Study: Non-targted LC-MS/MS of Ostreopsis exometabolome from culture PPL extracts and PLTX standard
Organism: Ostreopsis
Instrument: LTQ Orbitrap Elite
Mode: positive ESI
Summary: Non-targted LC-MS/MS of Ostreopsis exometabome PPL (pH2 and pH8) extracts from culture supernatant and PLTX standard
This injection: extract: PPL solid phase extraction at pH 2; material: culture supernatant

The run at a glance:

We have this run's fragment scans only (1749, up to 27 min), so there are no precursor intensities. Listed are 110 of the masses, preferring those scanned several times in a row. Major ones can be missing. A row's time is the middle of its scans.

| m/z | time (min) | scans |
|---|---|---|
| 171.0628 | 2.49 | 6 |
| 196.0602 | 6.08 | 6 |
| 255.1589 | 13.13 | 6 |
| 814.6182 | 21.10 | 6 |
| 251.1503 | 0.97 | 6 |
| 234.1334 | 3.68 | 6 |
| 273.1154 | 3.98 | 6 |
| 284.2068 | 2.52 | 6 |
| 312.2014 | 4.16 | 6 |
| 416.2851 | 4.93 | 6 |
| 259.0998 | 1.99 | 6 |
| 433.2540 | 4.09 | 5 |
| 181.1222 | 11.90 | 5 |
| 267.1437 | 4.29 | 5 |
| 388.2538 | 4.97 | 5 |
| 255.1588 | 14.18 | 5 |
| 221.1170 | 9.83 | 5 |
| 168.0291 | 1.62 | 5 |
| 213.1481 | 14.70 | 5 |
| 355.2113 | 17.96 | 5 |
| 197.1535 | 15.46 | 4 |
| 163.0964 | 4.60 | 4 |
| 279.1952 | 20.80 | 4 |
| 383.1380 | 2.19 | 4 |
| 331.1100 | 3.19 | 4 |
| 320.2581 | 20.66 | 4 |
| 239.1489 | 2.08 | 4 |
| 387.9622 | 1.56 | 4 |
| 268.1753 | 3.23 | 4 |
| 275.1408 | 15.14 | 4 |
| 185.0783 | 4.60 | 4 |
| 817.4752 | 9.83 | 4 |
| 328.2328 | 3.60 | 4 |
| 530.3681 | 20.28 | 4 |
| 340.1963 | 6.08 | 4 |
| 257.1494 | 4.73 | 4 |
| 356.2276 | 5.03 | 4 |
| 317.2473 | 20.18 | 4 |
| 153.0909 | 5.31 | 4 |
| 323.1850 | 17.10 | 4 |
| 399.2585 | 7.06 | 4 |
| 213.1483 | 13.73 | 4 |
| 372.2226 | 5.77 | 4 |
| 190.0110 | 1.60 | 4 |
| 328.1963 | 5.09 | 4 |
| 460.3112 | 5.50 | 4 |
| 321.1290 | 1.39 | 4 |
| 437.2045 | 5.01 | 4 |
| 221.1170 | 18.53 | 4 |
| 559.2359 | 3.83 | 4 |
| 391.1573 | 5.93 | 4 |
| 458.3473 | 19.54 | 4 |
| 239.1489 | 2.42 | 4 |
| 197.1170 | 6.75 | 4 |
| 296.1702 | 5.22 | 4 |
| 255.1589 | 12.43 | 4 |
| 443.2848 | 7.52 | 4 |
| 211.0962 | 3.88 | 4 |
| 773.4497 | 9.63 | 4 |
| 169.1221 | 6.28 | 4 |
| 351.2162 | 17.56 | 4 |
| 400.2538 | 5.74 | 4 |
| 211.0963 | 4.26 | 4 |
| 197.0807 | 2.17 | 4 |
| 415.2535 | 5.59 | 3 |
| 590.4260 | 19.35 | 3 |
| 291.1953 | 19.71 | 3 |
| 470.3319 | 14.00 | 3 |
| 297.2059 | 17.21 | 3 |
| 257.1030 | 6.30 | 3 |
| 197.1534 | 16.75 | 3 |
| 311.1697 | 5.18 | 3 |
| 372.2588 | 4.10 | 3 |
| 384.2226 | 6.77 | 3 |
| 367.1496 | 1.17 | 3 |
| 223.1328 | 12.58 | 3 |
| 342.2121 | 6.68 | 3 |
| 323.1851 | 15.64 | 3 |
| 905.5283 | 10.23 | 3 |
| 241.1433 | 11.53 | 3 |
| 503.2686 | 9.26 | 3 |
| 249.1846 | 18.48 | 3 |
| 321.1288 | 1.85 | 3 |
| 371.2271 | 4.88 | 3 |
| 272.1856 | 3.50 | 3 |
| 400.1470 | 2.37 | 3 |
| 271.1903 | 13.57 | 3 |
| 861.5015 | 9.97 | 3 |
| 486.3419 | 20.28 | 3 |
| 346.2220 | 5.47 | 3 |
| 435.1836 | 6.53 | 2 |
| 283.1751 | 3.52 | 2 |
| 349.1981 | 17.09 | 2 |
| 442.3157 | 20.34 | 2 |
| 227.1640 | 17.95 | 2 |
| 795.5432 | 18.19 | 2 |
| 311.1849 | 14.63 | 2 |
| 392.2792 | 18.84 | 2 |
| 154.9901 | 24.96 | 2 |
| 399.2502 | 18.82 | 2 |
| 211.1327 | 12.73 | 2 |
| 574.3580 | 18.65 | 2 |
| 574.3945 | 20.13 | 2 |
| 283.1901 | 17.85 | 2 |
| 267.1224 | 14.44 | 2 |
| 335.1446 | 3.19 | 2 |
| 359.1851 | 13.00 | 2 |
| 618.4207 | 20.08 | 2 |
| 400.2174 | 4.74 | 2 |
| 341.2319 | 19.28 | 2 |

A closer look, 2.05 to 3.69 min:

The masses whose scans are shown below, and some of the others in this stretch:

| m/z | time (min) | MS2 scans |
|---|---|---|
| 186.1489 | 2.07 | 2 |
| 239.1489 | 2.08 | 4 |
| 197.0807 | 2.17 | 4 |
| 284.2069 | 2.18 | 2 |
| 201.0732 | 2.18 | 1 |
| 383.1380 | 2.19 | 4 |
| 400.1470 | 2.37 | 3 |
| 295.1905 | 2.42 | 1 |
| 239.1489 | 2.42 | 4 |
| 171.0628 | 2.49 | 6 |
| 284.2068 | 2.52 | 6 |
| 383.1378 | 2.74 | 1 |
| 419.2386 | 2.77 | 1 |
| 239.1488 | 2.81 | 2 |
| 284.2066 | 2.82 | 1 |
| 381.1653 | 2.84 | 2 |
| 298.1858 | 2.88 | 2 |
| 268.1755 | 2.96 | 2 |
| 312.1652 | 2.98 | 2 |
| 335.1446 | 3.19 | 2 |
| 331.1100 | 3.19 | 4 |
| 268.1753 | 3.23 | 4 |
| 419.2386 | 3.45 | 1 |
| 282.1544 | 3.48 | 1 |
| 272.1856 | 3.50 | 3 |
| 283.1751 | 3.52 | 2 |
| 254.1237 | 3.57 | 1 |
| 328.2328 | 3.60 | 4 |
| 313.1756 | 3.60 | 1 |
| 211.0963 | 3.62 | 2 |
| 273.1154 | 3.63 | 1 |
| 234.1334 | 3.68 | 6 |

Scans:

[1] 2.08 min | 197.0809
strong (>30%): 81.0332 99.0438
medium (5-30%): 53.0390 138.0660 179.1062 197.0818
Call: Composition C10H13O4+; not identified further. Estimated probability 0.99.
Fragment ions:
  m/z 53.0390 C4H5+ loss of C6H8O4
  m/z 81.0332 C5H5O+ loss of C5H8O3
  m/z 99.0438 C5H7O2+ loss of C5H6O2
  m/z 197.0818 C10H13O4+ precursor

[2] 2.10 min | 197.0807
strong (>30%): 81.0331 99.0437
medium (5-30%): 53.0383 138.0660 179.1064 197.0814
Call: Composition C10H13O4+; not identified further. Estimated probability 0.99.
Fragment ions:
  m/z 53.0383 C4H5+ loss of C6H8O4
  m/z 81.0331 C5H5O+ loss of C5H8O3
  m/z 99.0437 C5H7O2+ loss of C5H6O2
  m/z 197.0814 C10H13O4+ precursor

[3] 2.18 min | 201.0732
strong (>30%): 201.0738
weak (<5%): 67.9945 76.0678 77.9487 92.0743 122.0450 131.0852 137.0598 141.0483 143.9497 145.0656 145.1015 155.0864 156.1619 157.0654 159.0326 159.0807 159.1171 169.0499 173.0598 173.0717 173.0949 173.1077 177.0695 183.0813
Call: No confident formula. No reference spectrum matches.

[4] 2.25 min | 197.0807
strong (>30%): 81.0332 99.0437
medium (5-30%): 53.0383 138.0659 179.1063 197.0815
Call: Composition C10H13O4+; not identified further. Estimated probability 0.99.
Fragment ions:
  m/z 53.0383 C4H5+ loss of C6H8O4
  m/z 81.0332 C5H5O+ loss of C5H8O3
  m/z 99.0437 C5H7O2+ loss of C5H6O2
  m/z 197.0815 C10H13O4+ precursor

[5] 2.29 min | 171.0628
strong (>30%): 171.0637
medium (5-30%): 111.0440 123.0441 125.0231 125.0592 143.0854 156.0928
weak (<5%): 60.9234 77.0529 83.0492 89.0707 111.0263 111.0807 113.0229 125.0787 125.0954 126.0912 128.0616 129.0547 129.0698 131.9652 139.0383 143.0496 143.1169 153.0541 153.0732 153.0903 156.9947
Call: Tentative composition C6H12NaO4+. This spectrum alone may not be enough to confirm it.

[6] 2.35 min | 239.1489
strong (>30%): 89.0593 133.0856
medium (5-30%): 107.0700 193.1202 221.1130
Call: Likely pentaethylene glycol, OCCOCCOCCOCCOCCO (C10H22O6, [M+H]+). Estimated probability 0.87. Class: Organooxygen compounds.
Fragment ions:
  m/z 89.0593 C4H9O2+ (piece *CCOCCO)
  m/z 107.0700 C4H11O3+ (piece *OCCOCCO)
  m/z 133.0856 C6H13O3+ (piece *CCOCCOCCO)
Possible structures for C10H22O6 [M+H]+ (probability):
  pentaethylene glycol, OCCOCCOCCOCCOCCO: 0.87
  none of these: 0.13

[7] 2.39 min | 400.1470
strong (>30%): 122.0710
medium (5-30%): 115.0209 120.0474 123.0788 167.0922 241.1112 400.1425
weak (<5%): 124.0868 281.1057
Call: Fragments with one fitting formula: 167.0922 C7H11N4O+, 122.0710 C6H8N3+. No confident formula. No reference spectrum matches.

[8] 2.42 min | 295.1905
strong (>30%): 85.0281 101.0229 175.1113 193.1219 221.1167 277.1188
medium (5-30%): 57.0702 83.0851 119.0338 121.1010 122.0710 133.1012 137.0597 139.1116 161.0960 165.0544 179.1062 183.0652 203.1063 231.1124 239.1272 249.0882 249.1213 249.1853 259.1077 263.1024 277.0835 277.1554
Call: Likely formula C17H26O4 ([M+H]+, ion C17H27O4+). Estimated probability 0.85.
Fragment ions:
  m/z 57.0702 C4H9+
  m/z 83.0851 C6H11+
  m/z 85.0281 C4H5O2+
  m/z 101.0229 C4H5O3+ loss of C13H22O
  m/z 119.0338 C4H7O4+ loss of C13H20
  m/z 121.1010 C9H13+ loss of C8H14O4
  m/z 133.1012 C10H13+ loss of C7H14O4
  m/z 137.0597 C8H9O2+ loss of C9H18O2
  m/z 139.1116 C9H15O+ loss of C8H12O3
  m/z 161.0960 C11H13O+ loss of C6H14O3
  m/z 165.0544 C9H9O3+ loss of C8H18O
  m/z 175.1113 C12H15O+ loss of C5H12O3
  m/z 179.1062 C11H15O2+ loss of C6H12O2
  m/z 183.0652 C9H11O4+ loss of C8H16
  m/z 193.1219 C12H17O2+ loss of C5H10O2
  m/z 221.1167 C13H17O3+ loss of C4H10O
  m/z 239.1272 C13H19O4+ loss of C4H8
  m/z 249.1853 C16H25O2+ loss of CH2O2

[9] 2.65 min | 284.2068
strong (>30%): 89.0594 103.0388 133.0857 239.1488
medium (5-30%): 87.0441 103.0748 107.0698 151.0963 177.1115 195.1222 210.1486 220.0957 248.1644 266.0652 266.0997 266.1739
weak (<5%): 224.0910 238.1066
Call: Likely formula C12H26O6 ([M+NH4]+, ion C12H30NO6+). Estimated probability 0.88.
Fragment ions:
  m/z 87.0441 C4H7O2+
  m/z 89.0594 C4H9O2+
  m/z 103.0388 C4H7O3+
  m/z 103.0748 C5H11O2+
  m/z 107.0698 C4H11O3+ loss of C8H19NO3
  m/z 133.0857 C6H13O3+
  m/z 151.0963 C6H15O4+ loss of C6H15NO2
  m/z 195.1222 C8H19O5+ loss of C4H11NO
  m/z 239.1488 C10H23O6+ loss of C2H7N

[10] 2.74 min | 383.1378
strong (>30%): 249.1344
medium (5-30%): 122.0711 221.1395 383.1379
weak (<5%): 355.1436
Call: Ranked ion formulas (unconfirmed): C16H23N4O5S+ 0.70. The first would be C16H22N4O5S as [M+H]+. Under C16H23N4O5S+: assigned product ions: 355.1436 C15H23N4O4S+, 249.1344 C12H17N4O2+, 221.1395 C11H17N4O+, 122.0711 C6H8N3+. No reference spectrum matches.

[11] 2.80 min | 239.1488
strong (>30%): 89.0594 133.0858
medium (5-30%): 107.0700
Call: Composition C10H23O6+; not identified further. Estimated probability 1.00. Class: Organooxygen compounds.
Fragment ions:
  m/z 89.0594 C4H9O2+ loss of C6H14O4
  m/z 107.0700 C4H11O3+ loss of C6H12O3
  m/z 133.0858 C6H13O3+ loss of C4H10O3

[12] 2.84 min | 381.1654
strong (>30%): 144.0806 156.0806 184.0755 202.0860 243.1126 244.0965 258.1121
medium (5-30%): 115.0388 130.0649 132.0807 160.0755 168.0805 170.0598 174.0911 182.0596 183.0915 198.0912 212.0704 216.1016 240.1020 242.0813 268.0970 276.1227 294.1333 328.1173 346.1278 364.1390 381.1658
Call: Formula C18H24N2O7 ([M+H]+), rings plus double bonds: 8. No structure assigned.
Fragment ions:
  m/z 115.0388 C5H7O3+
  m/z 130.0649 C9H8N+
  m/z 132.0807 C9H10N+
  m/z 144.0806 C10H10N+
  m/z 156.0806 C11H10N+
  m/z 160.0755 C10H10NO+
  m/z 168.0805 C12H10N+
  m/z 170.0598 C11H8NO+
  m/z 174.0911 C11H12NO+
  m/z 182.0596 C12H8NO+
  m/z 183.0915 C12H11N2+ loss of C6H14O7
  m/z 184.0755 C12H10NO+ loss of C6H15NO6
  m/z 198.0912 C13H12NO+ loss of C5H13NO6
  m/z 202.0860 C12H12NO2+ loss of C6H13NO5
  m/z 216.1016 C13H14NO2+ loss of C5H11NO5
  m/z 240.1020 C15H14NO2+
  m/z 243.1126 C14H15N2O2+ loss of C4H10O5
  m/z 244.0965 C14H14NO3+ loss of C4H11NO4
  m/z 258.1121 C15H16NO3+ loss of C3H9NO4
  m/z 268.0970 C16H14NO3+
  m/z 276.1227 C15H18NO4+ loss of C3H7NO3
  m/z 294.1333 C15H20NO5+ loss of C3H5NO2
  m/z 328.1173 C18H18NO5+ loss of 2 H2O + NH3
  m/z 346.1278 C18H20NO6+ loss of H2O + NH3
  m/z 364.1390 C18H22NO7+ loss of NH3
  m/z 381.1658 C18H25N2O7+ precursor

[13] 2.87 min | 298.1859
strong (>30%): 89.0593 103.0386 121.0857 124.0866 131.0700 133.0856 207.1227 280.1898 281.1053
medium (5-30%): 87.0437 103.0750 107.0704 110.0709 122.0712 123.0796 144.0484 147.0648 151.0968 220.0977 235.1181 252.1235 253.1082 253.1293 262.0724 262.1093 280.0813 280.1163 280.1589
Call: Likely formula C12H24O7 ([M+NH4]+, ion C12H28NO7+). Estimated probability 0.93.
Fragment ions:
  m/z 87.0437 C4H7O2+
  m/z 89.0593 C4H9O2+
  m/z 103.0386 C4H7O3+
  m/z 103.0750 C5H11O2+ loss of C7H17NO5
  m/z 107.0704 C4H11O3+ loss of C8H17NO4
  m/z 121.0857 C5H13O3+ loss of C7H15NO4
  m/z 123.0796 C8H11O+
  m/z 131.0700 C6H11O3+
  m/z 133.0856 C6H13O3+ loss of C6H15NO4
  m/z 147.0648 C6H11O4+
  m/z 151.0968 C6H15O4+ loss of C6H13NO3
  m/z 207.1227 C9H19O5+ loss of C3H9NO2
  m/z 235.1181 C10H19O6+
Possible structures for C12H24O7 [M+NH4]+ (probability):
  CCOC(=O)COCCOCCOCCOCCO: 0.18
  none of these: 0.82

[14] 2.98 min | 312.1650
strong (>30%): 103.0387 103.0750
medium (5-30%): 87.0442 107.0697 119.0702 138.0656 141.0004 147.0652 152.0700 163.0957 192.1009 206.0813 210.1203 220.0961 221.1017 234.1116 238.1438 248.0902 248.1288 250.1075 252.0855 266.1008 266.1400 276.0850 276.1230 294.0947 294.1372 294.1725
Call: Likely formula C12H22O8 ([M+NH4]+, ion C12H26NO8+). Estimated probability 0.74.
Fragment ions:
  m/z 87.0442 C4H7O2+
  m/z 103.0387 C4H7O3+
  m/z 103.0750 C5H11O2+
  m/z 107.0697 C4H11O3+
  m/z 119.0702 C5H11O3+ loss of C7H15NO5
  m/z 147.0652 C6H11O4+ loss of C6H15NO4
  m/z 152.0700 C8H10NO2+
  m/z 163.0957 C7H15O4+ loss of C5H11NO4
  m/z 192.1009 C11H14NO2+
  m/z 221.1017 C9H17O6+ loss of C3H9NO2
Possible structures for C12H22O8 [M+NH4]+ (probability):
  CCOC(=O)COCCOCCOCCOCC(=O)O: 0.17
  none of these: 0.83

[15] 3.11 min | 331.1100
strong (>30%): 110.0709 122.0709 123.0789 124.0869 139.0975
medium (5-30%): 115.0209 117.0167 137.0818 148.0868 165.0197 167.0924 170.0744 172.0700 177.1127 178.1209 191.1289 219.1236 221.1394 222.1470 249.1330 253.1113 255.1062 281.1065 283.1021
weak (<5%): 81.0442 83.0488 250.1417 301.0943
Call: Fragments with one fitting formula: 124.0869 C6H10N3+, 122.0709 C6H8N3+, 110.0709 C5H8N3+. Possible markers: 110.0709 (histidine immonium). No confident formula. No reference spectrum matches.

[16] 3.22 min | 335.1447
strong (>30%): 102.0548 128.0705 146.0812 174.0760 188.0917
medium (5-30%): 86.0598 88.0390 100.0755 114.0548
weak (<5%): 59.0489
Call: Likely formula C13H22N2O8 ([M+H]+, ion C13H23N2O8+). Estimated probability 0.99. Class: Carboxylic acids and derivatives.
Fragment ions:
  m/z 59.0489 C3H7O+
  m/z 86.0598 C4H8NO+
  m/z 88.0390 C3H6NO2+
  m/z 100.0755 C5H10NO+
  m/z 102.0548 C4H8NO2+
  m/z 114.0548 C5H8NO2+
  m/z 128.0705 C6H10NO2+
  m/z 146.0812 C6H12NO3+ loss of C7H11NO5
  m/z 174.0760 C7H12NO4+ loss of C6H11NO4
  m/z 188.0917 C8H14NO4+ loss of C5H9NO4
Possible structures for C13H22N2O8 [M+H]+ (probability):
  COC(=O)CN(CCN(CC(=O)OC)CC(=O)OC)CC(=O)O: 0.31
  none of these: 0.69

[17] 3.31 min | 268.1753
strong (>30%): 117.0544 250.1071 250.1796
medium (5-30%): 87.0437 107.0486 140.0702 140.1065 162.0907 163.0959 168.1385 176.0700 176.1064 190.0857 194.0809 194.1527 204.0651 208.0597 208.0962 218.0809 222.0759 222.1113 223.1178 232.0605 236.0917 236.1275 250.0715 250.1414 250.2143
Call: Tentative composition C11H26NO6+. This spectrum alone may not be enough to confirm it.

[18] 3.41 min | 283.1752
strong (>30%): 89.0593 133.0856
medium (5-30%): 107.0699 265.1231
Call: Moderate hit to Hexaethylene glycol, OCCOCCOCCOCCOCCOCCO; C12H26O7 as [M+H]+. The formula is firmer than the structure.
Fragment ions:
  m/z 89.0593 C4H9O2+ loss of C8H18O5
  m/z 133.0856 C6H13O3+ loss of C6H14O4

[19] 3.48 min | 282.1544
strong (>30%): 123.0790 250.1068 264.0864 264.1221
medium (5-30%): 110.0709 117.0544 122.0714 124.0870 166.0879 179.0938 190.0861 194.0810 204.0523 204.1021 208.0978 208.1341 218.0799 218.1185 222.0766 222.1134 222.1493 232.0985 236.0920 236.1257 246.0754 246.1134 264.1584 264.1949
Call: Fragments with one fitting formula: 124.0870 C6H10N3+, 122.0714 C6H8N3+, 117.0544 C5H9O3+, 110.0709 C5H8N3+. Possible markers: 110.0709 (histidine immonium). No confident formula. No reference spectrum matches.

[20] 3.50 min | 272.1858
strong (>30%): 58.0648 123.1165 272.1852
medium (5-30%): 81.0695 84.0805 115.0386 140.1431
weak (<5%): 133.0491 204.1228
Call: Likely formula C14H25NO4 ([M+H]+, ion C14H26NO4+). Estimated probability 0.96. Class: Fatty Acyls.
Fragment ions:
  m/z 58.0648 C3H8N+
  m/z 81.0695 C6H9+ loss of C8H17NO4
  m/z 84.0805 C5H10N+ loss of C9H16O4
  m/z 115.0386 C5H7O3+ loss of C9H19NO
  m/z 123.1165 C9H15+ loss of C5H11NO4
  m/z 133.0491 C5H9O4+ loss of C9H17N
  m/z 140.1431 C9H18N+ loss of C5H8O4
  m/z 204.1228 C9H18NO4+ loss of C5H8
  m/z 272.1852 C14H26NO4+ precursor
Possible structures for C14H25NO4 [M+H]+ (probability):
  COC(=O)CCC(=O)OC1CC(C)(C)NC(C)(C)C1: 0.25
  CC1(C)CC(OC(=O)CCCC(=O)O)CC(C)(C)N1: 0.23
  CC(CC(=O)OC1CC(C)(C)NC(C)(C)C1)C(=O)O: 0.04
  none of these: 0.48

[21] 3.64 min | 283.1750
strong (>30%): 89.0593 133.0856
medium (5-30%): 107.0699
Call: Likely Hexaethylene glycol, OCCOCCOCCOCCOCCOCCO (C12H26O7, [M+H]+). Estimated probability 0.83. Class: Organooxygen compounds.
Fragment ions:
  m/z 89.0593 C4H9O2+ (piece *CCOCCO)
  m/z 107.0699 C4H11O3+ (piece *OCCOCCO)
  m/z 133.0856 C6H13O3+ (piece *CCOCCOCCO)
Possible structures for C12H26O7 [M+H]+ (probability):
  Hexaethylene glycol, OCCOCCOCCOCCOCCOCCO: 0.83
  none of these: 0.17

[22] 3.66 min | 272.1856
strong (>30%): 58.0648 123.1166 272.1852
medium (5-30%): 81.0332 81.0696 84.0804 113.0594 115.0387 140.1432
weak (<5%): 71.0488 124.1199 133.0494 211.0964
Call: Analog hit: 2,2,6,6-Tetramethyl-4-piperidinyl methacrylate | C=C(C)C(=O)OC1CC(C)(C)NC(C)(C)C1 | [M+H]+ | delta +46.0055 | +CH2O2. So [M+H]+ of C14H25NO4. The formula is firmer than the structure.
Fragment ions:
  m/z 58.0648 C3H8N+
  m/z 81.0696 C6H9+ loss of C8H17NO4
  m/z 84.0804 C5H10N+ loss of C9H16O4
  m/z 113.0594 C6H9O2+ loss of C8H17NO2
  m/z 115.0387 C5H7O3+ loss of C9H19NO
  m/z 123.1166 C9H15+ loss of C5H11NO4
  m/z 140.1432 C9H18N+ loss of C5H8O4
  m/z 272.1852 C14H26NO4+ precursor

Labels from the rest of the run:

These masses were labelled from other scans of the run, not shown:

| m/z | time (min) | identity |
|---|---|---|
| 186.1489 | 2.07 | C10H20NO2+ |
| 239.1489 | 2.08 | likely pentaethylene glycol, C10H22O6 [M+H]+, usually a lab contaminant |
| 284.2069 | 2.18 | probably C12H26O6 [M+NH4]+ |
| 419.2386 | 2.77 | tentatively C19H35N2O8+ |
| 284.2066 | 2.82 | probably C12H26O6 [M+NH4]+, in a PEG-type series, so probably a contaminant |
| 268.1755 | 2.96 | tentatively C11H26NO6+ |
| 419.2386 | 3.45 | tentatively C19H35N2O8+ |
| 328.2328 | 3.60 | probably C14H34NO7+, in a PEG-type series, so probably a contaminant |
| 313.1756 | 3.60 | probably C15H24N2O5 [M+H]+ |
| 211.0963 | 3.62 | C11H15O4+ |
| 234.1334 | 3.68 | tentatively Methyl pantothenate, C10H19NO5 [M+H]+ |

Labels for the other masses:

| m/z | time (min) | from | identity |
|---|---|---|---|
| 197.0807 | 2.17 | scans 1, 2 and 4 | C10H13O4+ |
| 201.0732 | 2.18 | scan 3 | no label |
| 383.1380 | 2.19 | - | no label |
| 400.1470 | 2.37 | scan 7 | no label |
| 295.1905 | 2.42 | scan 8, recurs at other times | probably C17H26O4 [M+H]+ (perhaps background, or a peak's tail) |
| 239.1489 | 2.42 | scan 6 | likely pentaethylene glycol, C10H22O6 [M+H]+, usually a lab contaminant |
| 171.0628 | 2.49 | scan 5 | tentatively C6H12NaO4+ |
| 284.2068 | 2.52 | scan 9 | probably C12H26O6 [M+NH4]+ |
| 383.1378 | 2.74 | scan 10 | no label |
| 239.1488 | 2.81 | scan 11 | C10H23O6+ |
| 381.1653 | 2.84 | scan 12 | probably C18H24N2O7 [M+H]+ |
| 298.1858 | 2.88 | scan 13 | probably C12H24O7 [M+NH4]+ |
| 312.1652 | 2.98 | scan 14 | probably C12H22O8 [M+NH4]+ |
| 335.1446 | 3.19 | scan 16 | probably C13H22N2O8 [M+H]+ |
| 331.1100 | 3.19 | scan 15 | no label |
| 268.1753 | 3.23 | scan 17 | tentatively C11H26NO6+, in a PEG-type series, so probably a contaminant |
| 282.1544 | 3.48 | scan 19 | no label |
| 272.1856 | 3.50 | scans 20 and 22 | probably C14H25NO4 [M+H]+ |
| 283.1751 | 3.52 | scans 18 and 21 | likely Hexaethylene glycol, C12H26O7 [M+H]+, usually a lab contaminant |
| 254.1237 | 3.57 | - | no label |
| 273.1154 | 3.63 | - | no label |